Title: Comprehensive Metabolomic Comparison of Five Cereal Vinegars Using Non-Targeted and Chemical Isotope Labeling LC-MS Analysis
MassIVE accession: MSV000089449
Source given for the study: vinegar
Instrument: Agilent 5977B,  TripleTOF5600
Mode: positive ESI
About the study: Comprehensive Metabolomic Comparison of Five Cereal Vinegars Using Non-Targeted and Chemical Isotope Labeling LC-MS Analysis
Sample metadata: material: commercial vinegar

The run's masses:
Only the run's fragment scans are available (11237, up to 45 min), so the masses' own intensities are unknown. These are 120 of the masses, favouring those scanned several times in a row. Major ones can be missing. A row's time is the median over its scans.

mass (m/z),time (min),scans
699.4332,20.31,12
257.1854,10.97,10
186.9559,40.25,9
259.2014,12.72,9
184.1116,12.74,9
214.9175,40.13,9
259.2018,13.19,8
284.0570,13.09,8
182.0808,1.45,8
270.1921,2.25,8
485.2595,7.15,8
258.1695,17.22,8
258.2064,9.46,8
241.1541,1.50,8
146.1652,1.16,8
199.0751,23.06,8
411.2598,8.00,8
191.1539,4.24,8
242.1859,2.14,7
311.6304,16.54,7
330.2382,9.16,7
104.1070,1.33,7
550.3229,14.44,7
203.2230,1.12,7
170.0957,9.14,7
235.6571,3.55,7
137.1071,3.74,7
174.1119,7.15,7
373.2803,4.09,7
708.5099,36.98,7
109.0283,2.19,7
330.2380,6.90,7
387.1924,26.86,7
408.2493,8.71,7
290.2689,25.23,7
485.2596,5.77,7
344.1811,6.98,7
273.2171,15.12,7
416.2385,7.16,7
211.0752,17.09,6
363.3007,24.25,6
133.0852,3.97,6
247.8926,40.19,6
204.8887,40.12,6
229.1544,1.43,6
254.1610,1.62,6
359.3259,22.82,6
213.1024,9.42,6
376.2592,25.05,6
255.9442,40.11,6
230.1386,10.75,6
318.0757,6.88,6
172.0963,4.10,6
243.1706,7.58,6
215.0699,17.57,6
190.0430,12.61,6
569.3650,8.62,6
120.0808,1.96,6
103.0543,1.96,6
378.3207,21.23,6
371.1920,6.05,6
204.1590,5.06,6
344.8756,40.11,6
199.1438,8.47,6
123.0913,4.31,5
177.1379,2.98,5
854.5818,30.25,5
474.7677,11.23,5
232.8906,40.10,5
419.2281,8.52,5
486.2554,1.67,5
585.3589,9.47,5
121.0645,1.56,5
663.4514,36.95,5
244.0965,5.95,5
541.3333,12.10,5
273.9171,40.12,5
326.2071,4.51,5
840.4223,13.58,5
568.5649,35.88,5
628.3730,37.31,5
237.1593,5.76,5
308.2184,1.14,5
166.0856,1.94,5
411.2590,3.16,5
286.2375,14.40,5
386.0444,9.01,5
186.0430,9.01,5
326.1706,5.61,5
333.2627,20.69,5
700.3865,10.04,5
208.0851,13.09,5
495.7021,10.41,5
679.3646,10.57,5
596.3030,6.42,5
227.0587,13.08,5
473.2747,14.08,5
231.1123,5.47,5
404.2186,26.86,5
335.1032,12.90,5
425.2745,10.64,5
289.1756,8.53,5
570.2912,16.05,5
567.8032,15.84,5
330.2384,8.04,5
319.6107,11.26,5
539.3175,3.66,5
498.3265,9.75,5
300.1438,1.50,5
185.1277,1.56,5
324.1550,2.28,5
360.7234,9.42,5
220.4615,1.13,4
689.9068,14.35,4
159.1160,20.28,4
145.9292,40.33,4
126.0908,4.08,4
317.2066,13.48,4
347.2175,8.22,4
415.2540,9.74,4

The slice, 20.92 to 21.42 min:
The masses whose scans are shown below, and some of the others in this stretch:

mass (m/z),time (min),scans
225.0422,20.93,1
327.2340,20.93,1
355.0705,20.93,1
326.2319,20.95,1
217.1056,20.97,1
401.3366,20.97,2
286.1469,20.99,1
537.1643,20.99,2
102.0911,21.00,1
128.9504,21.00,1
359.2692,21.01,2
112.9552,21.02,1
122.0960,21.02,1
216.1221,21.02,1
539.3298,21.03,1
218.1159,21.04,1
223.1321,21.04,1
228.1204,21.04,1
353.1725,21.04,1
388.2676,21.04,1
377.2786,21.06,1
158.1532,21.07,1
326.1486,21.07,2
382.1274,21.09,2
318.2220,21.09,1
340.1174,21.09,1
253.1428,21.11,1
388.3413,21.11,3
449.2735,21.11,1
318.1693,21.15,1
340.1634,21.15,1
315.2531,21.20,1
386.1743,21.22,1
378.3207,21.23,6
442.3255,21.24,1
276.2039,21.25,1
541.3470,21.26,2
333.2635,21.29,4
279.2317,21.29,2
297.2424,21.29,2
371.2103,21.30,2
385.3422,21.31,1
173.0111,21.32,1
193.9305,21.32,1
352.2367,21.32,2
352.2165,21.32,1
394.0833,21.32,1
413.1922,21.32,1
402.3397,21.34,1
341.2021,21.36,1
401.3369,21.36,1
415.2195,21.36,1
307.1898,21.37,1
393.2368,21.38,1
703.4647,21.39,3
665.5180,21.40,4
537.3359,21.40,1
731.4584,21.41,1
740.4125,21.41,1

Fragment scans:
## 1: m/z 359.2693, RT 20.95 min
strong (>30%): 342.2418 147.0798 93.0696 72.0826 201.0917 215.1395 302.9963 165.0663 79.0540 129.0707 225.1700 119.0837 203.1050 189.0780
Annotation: Ranked ion formulas (unconfirmed): C22H35N2O2+, score 0.71. The first would be C22H34N2O2 as [M+H]+. Assuming C22H35N2O2+: assigned ions: 342.2418 C22H32NO2+, 201.0917 C13H13O2+, 165.0663 C8H9N2O2+, 147.0798 C10H11O+, 129.0707 C10H9+, 93.0696 C7H9+, 79.0540 C6H7+.

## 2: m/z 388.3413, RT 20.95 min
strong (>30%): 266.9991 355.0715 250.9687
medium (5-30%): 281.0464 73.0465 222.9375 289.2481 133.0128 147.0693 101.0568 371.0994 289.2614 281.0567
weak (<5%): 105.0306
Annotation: Likely siloxane background ion. Estimated probability 0.95.

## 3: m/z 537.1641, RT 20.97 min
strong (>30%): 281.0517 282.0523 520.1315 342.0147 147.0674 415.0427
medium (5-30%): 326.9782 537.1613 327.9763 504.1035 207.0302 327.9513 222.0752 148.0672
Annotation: Likely siloxane background ion. This scan alone may not settle the call. Estimated probability 0.93.

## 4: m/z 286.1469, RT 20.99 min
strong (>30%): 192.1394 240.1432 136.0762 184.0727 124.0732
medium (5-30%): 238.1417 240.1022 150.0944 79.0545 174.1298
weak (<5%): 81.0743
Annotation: Ranked ion formulas (unconfirmed): C14H24NO3S+, score 0.64. The first would be C14H23NO3S as [M+H]+. Assuming C14H24NO3S+: fragments: 240.1432 C13H22NOS+, 192.1394 C12H18NO+, 150.0944 C6H16NOS+, 136.0762 C8H10NO+, 79.0545 C6H7+. Precursor loses CH2O2 to 240.1432.

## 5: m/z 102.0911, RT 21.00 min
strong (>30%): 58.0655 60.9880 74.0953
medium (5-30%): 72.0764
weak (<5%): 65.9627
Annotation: Best ion formula, uncertain: C5H12NO+. This spectrum alone may not be enough to confirm it.

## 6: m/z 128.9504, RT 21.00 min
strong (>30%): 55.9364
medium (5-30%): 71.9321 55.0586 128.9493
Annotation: Likely inorganic or metal-containing ion. Estimated probability 0.80.

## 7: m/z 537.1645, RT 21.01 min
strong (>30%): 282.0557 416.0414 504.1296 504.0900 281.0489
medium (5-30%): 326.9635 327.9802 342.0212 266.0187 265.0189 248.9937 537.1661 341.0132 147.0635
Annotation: Likely siloxane background ion. Estimated probability 0.95.

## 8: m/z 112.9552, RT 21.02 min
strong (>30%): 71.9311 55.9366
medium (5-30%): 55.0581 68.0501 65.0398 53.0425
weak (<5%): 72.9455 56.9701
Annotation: Likely inorganic or metal-containing ion. Estimated probability 0.80.

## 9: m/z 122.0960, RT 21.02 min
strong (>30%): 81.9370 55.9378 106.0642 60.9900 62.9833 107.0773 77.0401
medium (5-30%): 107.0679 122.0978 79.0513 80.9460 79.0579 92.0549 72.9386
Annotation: Likely formula C8H11N ([M+H]+, ion C8H12N+). Some main peaks are unassigned, so the spectrum may be mixed.

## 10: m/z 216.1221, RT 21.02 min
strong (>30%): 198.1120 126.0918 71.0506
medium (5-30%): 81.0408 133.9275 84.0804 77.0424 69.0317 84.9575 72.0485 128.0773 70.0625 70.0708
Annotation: Precursor loses H2O to 198.1120, C5H8O4 to 84.0804. Low-mass fragments fit 84.0804 C5H10N+.

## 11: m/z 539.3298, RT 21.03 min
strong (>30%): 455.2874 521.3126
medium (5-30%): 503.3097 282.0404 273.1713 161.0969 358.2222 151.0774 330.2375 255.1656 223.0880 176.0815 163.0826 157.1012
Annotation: Precursor loses 2 H2O to 503.3097. Low-mass fragments fit 157.1012 C12H13+.

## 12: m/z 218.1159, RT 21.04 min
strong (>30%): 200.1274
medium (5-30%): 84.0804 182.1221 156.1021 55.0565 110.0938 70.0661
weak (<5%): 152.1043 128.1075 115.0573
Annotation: Low-mass fragments fit 84.0804 C5H10N+, 70.0661 C4H8N+.

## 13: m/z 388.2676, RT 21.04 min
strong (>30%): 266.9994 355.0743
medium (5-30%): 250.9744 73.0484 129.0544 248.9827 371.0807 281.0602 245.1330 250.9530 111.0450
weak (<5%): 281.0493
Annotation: Likely siloxane background ion. Estimated probability 0.95.

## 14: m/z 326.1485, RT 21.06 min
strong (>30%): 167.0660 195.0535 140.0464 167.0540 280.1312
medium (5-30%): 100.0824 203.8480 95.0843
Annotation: Ion formula C18H20N3O3+; adduct and structure open. This scan alone may not settle the call.

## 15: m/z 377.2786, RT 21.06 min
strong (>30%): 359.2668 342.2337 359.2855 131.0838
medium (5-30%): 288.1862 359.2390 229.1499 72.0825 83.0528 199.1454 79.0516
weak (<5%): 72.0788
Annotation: Best ion formula, uncertain: C22H37N2O3+. This scan alone may not settle the call.

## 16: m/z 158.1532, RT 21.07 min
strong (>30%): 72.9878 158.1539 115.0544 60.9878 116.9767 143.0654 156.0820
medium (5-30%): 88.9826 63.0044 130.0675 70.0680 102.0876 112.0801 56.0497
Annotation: Best ion formula, uncertain: C9H20NO+. This spectrum alone may not be enough to confirm it. Some main peaks are unassigned, so the spectrum may be mixed.

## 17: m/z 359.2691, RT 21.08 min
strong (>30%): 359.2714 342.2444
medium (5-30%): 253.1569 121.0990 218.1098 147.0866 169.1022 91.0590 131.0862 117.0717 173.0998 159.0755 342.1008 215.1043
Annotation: Best ion formula, uncertain: C22H35N2O2+.

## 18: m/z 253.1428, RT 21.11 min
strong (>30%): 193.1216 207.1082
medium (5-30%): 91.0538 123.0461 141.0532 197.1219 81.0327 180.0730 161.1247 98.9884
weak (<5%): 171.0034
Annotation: Best ion formula, uncertain: C14H21O4+. Estimated probability 0.74.
Annotated peaks: 81.0327 C5H5O+; 91.0538 C7H7+; 193.1216 C12H17O2+ (loss of C2H4O2)
Ranked candidates for C14H20O4 [M+H]+: dimethyl adamantane-1,3-dicarboxylate, COC(=O)C12CC3CC(C1)CC(C(=O)OC)(C3)C2: 22%; not listed: 78%

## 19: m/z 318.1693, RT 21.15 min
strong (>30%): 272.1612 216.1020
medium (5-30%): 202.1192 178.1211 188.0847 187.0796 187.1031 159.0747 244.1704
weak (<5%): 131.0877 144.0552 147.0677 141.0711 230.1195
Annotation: Ion formula C18H24NO4+; adduct and structure open.

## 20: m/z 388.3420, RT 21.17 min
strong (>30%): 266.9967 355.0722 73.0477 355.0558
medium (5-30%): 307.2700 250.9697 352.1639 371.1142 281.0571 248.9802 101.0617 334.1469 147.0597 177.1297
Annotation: Likely siloxane background ion. This scan alone may not settle the call. Estimated probability 0.93.

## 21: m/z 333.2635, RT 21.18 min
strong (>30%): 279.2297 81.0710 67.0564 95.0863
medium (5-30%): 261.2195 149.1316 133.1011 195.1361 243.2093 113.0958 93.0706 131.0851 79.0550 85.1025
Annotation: Low-mass fragments fit 133.1011 C10H13+, 131.0851 C10H11+, 95.0863 C7H11+, 93.0706 C7H9+, 81.0710 C6H9+, 79.0550 C6H7+.

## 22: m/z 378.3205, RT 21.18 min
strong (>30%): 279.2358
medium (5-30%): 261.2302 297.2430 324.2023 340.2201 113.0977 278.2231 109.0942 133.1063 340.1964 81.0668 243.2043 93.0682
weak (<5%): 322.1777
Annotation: Best ion formula, uncertain: C20H44NO5+. This spectrum alone may not be enough to confirm it. Some main peaks are unassigned, so the spectrum may be mixed.

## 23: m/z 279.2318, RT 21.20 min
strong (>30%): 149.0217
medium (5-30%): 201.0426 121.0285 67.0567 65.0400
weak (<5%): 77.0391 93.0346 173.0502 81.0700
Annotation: Ion formula C18H31O2+; adduct and structure open. This scan alone may not settle the call. Some main peaks are unassigned, so the spectrum may be mixed.

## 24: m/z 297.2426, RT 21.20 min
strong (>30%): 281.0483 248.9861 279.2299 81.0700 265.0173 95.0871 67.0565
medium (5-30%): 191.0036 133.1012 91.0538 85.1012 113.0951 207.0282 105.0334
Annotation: Best ion formula, uncertain: C18H33O3+. Some main peaks are unassigned, so the spectrum may be mixed.

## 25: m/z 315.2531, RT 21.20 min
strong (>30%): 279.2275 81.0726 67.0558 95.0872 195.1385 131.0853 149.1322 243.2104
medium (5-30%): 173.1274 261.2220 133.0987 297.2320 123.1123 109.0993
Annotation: Best ion formula, uncertain: C18H35O4+. Another ion of the same compound would help confirm this. Some main peaks are unassigned, so the spectrum may be mixed.

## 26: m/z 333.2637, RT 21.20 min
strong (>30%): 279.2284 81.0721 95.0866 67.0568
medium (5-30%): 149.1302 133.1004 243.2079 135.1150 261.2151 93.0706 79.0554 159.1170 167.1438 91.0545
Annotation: Low-mass fragments fit 95.0866 C7H11+, 93.0706 C7H9+, 91.0545 C7H7+, 79.0554 C6H7+.

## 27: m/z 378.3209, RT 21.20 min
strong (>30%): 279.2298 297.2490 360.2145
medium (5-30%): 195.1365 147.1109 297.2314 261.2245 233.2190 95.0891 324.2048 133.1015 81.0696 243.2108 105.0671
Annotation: Best ion formula, uncertain: C20H44NO5+. This scan alone may not settle the call.

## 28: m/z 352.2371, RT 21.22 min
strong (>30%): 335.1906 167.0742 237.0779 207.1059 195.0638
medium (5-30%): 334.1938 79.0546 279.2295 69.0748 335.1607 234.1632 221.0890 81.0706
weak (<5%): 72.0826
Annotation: Low-mass fragments fit 81.0706 C6H9+, 79.0546 C6H7+.

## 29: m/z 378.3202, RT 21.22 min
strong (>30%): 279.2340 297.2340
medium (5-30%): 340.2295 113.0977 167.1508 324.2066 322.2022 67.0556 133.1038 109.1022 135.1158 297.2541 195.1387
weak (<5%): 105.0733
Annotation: Best ion formula, uncertain: C20H44NO5+. This scan alone may not settle the call. Estimated probability 0.72.
Annotated peaks: 109.1022 C8H13+; 195.1387 C12H19O2+; 279.2340 C18H31O2+

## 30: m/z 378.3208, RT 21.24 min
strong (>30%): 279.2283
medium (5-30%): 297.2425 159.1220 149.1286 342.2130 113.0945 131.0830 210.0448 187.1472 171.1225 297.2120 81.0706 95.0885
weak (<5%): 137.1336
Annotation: Best ion formula, uncertain: C20H44NO5+. This scan alone may not settle the call.

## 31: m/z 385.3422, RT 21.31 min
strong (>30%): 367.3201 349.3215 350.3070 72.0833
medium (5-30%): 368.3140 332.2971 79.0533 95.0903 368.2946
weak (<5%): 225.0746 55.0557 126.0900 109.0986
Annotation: Precursor loses H2O + NH3 to 350.3070, 2 H2O to 349.3215.

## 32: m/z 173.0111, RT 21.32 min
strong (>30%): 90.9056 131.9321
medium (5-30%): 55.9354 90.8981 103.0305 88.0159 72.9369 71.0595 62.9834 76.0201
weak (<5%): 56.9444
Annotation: Likely inorganic or metal-containing ion. Estimated probability 0.80.

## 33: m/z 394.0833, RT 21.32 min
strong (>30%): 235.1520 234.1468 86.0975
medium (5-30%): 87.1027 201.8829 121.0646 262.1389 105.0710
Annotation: Low-mass fragments fit 105.0710 C8H9+, 86.0975 C5H12N+.

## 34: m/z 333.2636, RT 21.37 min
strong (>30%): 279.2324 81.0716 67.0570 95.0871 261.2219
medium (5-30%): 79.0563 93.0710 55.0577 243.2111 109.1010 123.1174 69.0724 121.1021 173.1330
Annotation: Best ion formula, uncertain: C18H37O5+. Another ion of the same compound would help confirm this. Estimated probability 0.62.
Annotated peaks: 93.0710 C7H9+; 109.1010 C8H13+; 121.1021 C9H13+; 123.1174 C9H15+; 173.1330 C13H17+; 243.2111 C18H27+; 261.2219 C18H29O+; 279.2324 C18H31O2+ (loss of 3 H2O)

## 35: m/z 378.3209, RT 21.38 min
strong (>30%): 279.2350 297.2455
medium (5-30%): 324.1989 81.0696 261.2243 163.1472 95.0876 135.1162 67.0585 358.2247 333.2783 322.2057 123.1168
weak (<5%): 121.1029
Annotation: Best ion formula, uncertain: C20H44NO5+. This scan alone may not settle the call. Some main peaks are unassigned, so the spectrum may be mixed.

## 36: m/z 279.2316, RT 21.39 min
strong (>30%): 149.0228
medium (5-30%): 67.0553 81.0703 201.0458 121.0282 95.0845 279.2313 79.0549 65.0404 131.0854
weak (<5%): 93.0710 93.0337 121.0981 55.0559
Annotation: Ion formula C18H31O2+; adduct and structure open. Some main peaks are unassigned, so the spectrum may be mixed.

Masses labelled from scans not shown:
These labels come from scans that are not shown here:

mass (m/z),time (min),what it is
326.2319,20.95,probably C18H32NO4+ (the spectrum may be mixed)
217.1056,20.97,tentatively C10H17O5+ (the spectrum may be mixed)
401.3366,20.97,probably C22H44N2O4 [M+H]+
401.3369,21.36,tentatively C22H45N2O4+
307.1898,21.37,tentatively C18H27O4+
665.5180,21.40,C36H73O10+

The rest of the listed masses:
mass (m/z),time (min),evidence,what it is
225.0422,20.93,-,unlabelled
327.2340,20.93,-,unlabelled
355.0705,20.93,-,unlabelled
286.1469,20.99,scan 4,unlabelled
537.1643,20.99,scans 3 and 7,probably a siloxane background ion
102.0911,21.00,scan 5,tentatively C5H12NO+
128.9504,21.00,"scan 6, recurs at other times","probably an inorganic or metal-containing ion (perhaps background, or a peak's tail)"
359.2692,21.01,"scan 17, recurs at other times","tentatively C22H35N2O2+ (perhaps background, or a peak's tail)"
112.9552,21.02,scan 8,probably an inorganic or metal-containing ion
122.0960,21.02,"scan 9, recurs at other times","probably C8H11N [M+H]+ (the spectrum may be mixed) (perhaps background, or a peak's tail)"
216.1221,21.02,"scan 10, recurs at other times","unlabelled (perhaps background, or a peak's tail)"
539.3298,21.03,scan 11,unlabelled
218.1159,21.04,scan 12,unlabelled
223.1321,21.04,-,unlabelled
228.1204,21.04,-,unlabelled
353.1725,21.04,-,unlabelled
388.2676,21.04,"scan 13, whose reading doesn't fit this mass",unlabelled
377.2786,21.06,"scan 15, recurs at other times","tentatively C22H37N2O3+ (perhaps background, or a peak's tail)"
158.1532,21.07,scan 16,tentatively C9H20NO+ (the spectrum may be mixed)
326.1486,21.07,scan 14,probably C18H20N3O3+
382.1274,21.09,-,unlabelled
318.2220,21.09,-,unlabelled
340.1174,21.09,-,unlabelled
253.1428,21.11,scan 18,tentatively C14H21O4+
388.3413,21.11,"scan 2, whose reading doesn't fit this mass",unlabelled
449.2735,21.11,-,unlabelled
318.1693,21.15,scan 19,probably C18H24NO4+
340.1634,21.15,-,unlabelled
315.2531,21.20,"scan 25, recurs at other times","tentatively C18H35O4+ (the spectrum may be mixed) (perhaps background, or a peak's tail)"
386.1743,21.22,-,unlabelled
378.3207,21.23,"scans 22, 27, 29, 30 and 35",tentatively C20H44NO5+ (the spectrum may be mixed)
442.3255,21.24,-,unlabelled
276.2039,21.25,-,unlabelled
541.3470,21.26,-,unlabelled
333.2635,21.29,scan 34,tentatively C18H37O5+
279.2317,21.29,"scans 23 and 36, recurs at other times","probably C18H31O2+ (the spectrum may be mixed) (perhaps background, or a peak's tail)"
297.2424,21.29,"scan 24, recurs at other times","tentatively C18H33O3+ (the spectrum may be mixed) (perhaps background, or a peak's tail)"
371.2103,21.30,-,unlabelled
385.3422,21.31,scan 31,unlabelled
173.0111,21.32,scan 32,probably an inorganic or metal-containing ion
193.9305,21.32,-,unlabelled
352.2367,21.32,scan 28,unlabelled
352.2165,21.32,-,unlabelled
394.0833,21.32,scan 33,unlabelled
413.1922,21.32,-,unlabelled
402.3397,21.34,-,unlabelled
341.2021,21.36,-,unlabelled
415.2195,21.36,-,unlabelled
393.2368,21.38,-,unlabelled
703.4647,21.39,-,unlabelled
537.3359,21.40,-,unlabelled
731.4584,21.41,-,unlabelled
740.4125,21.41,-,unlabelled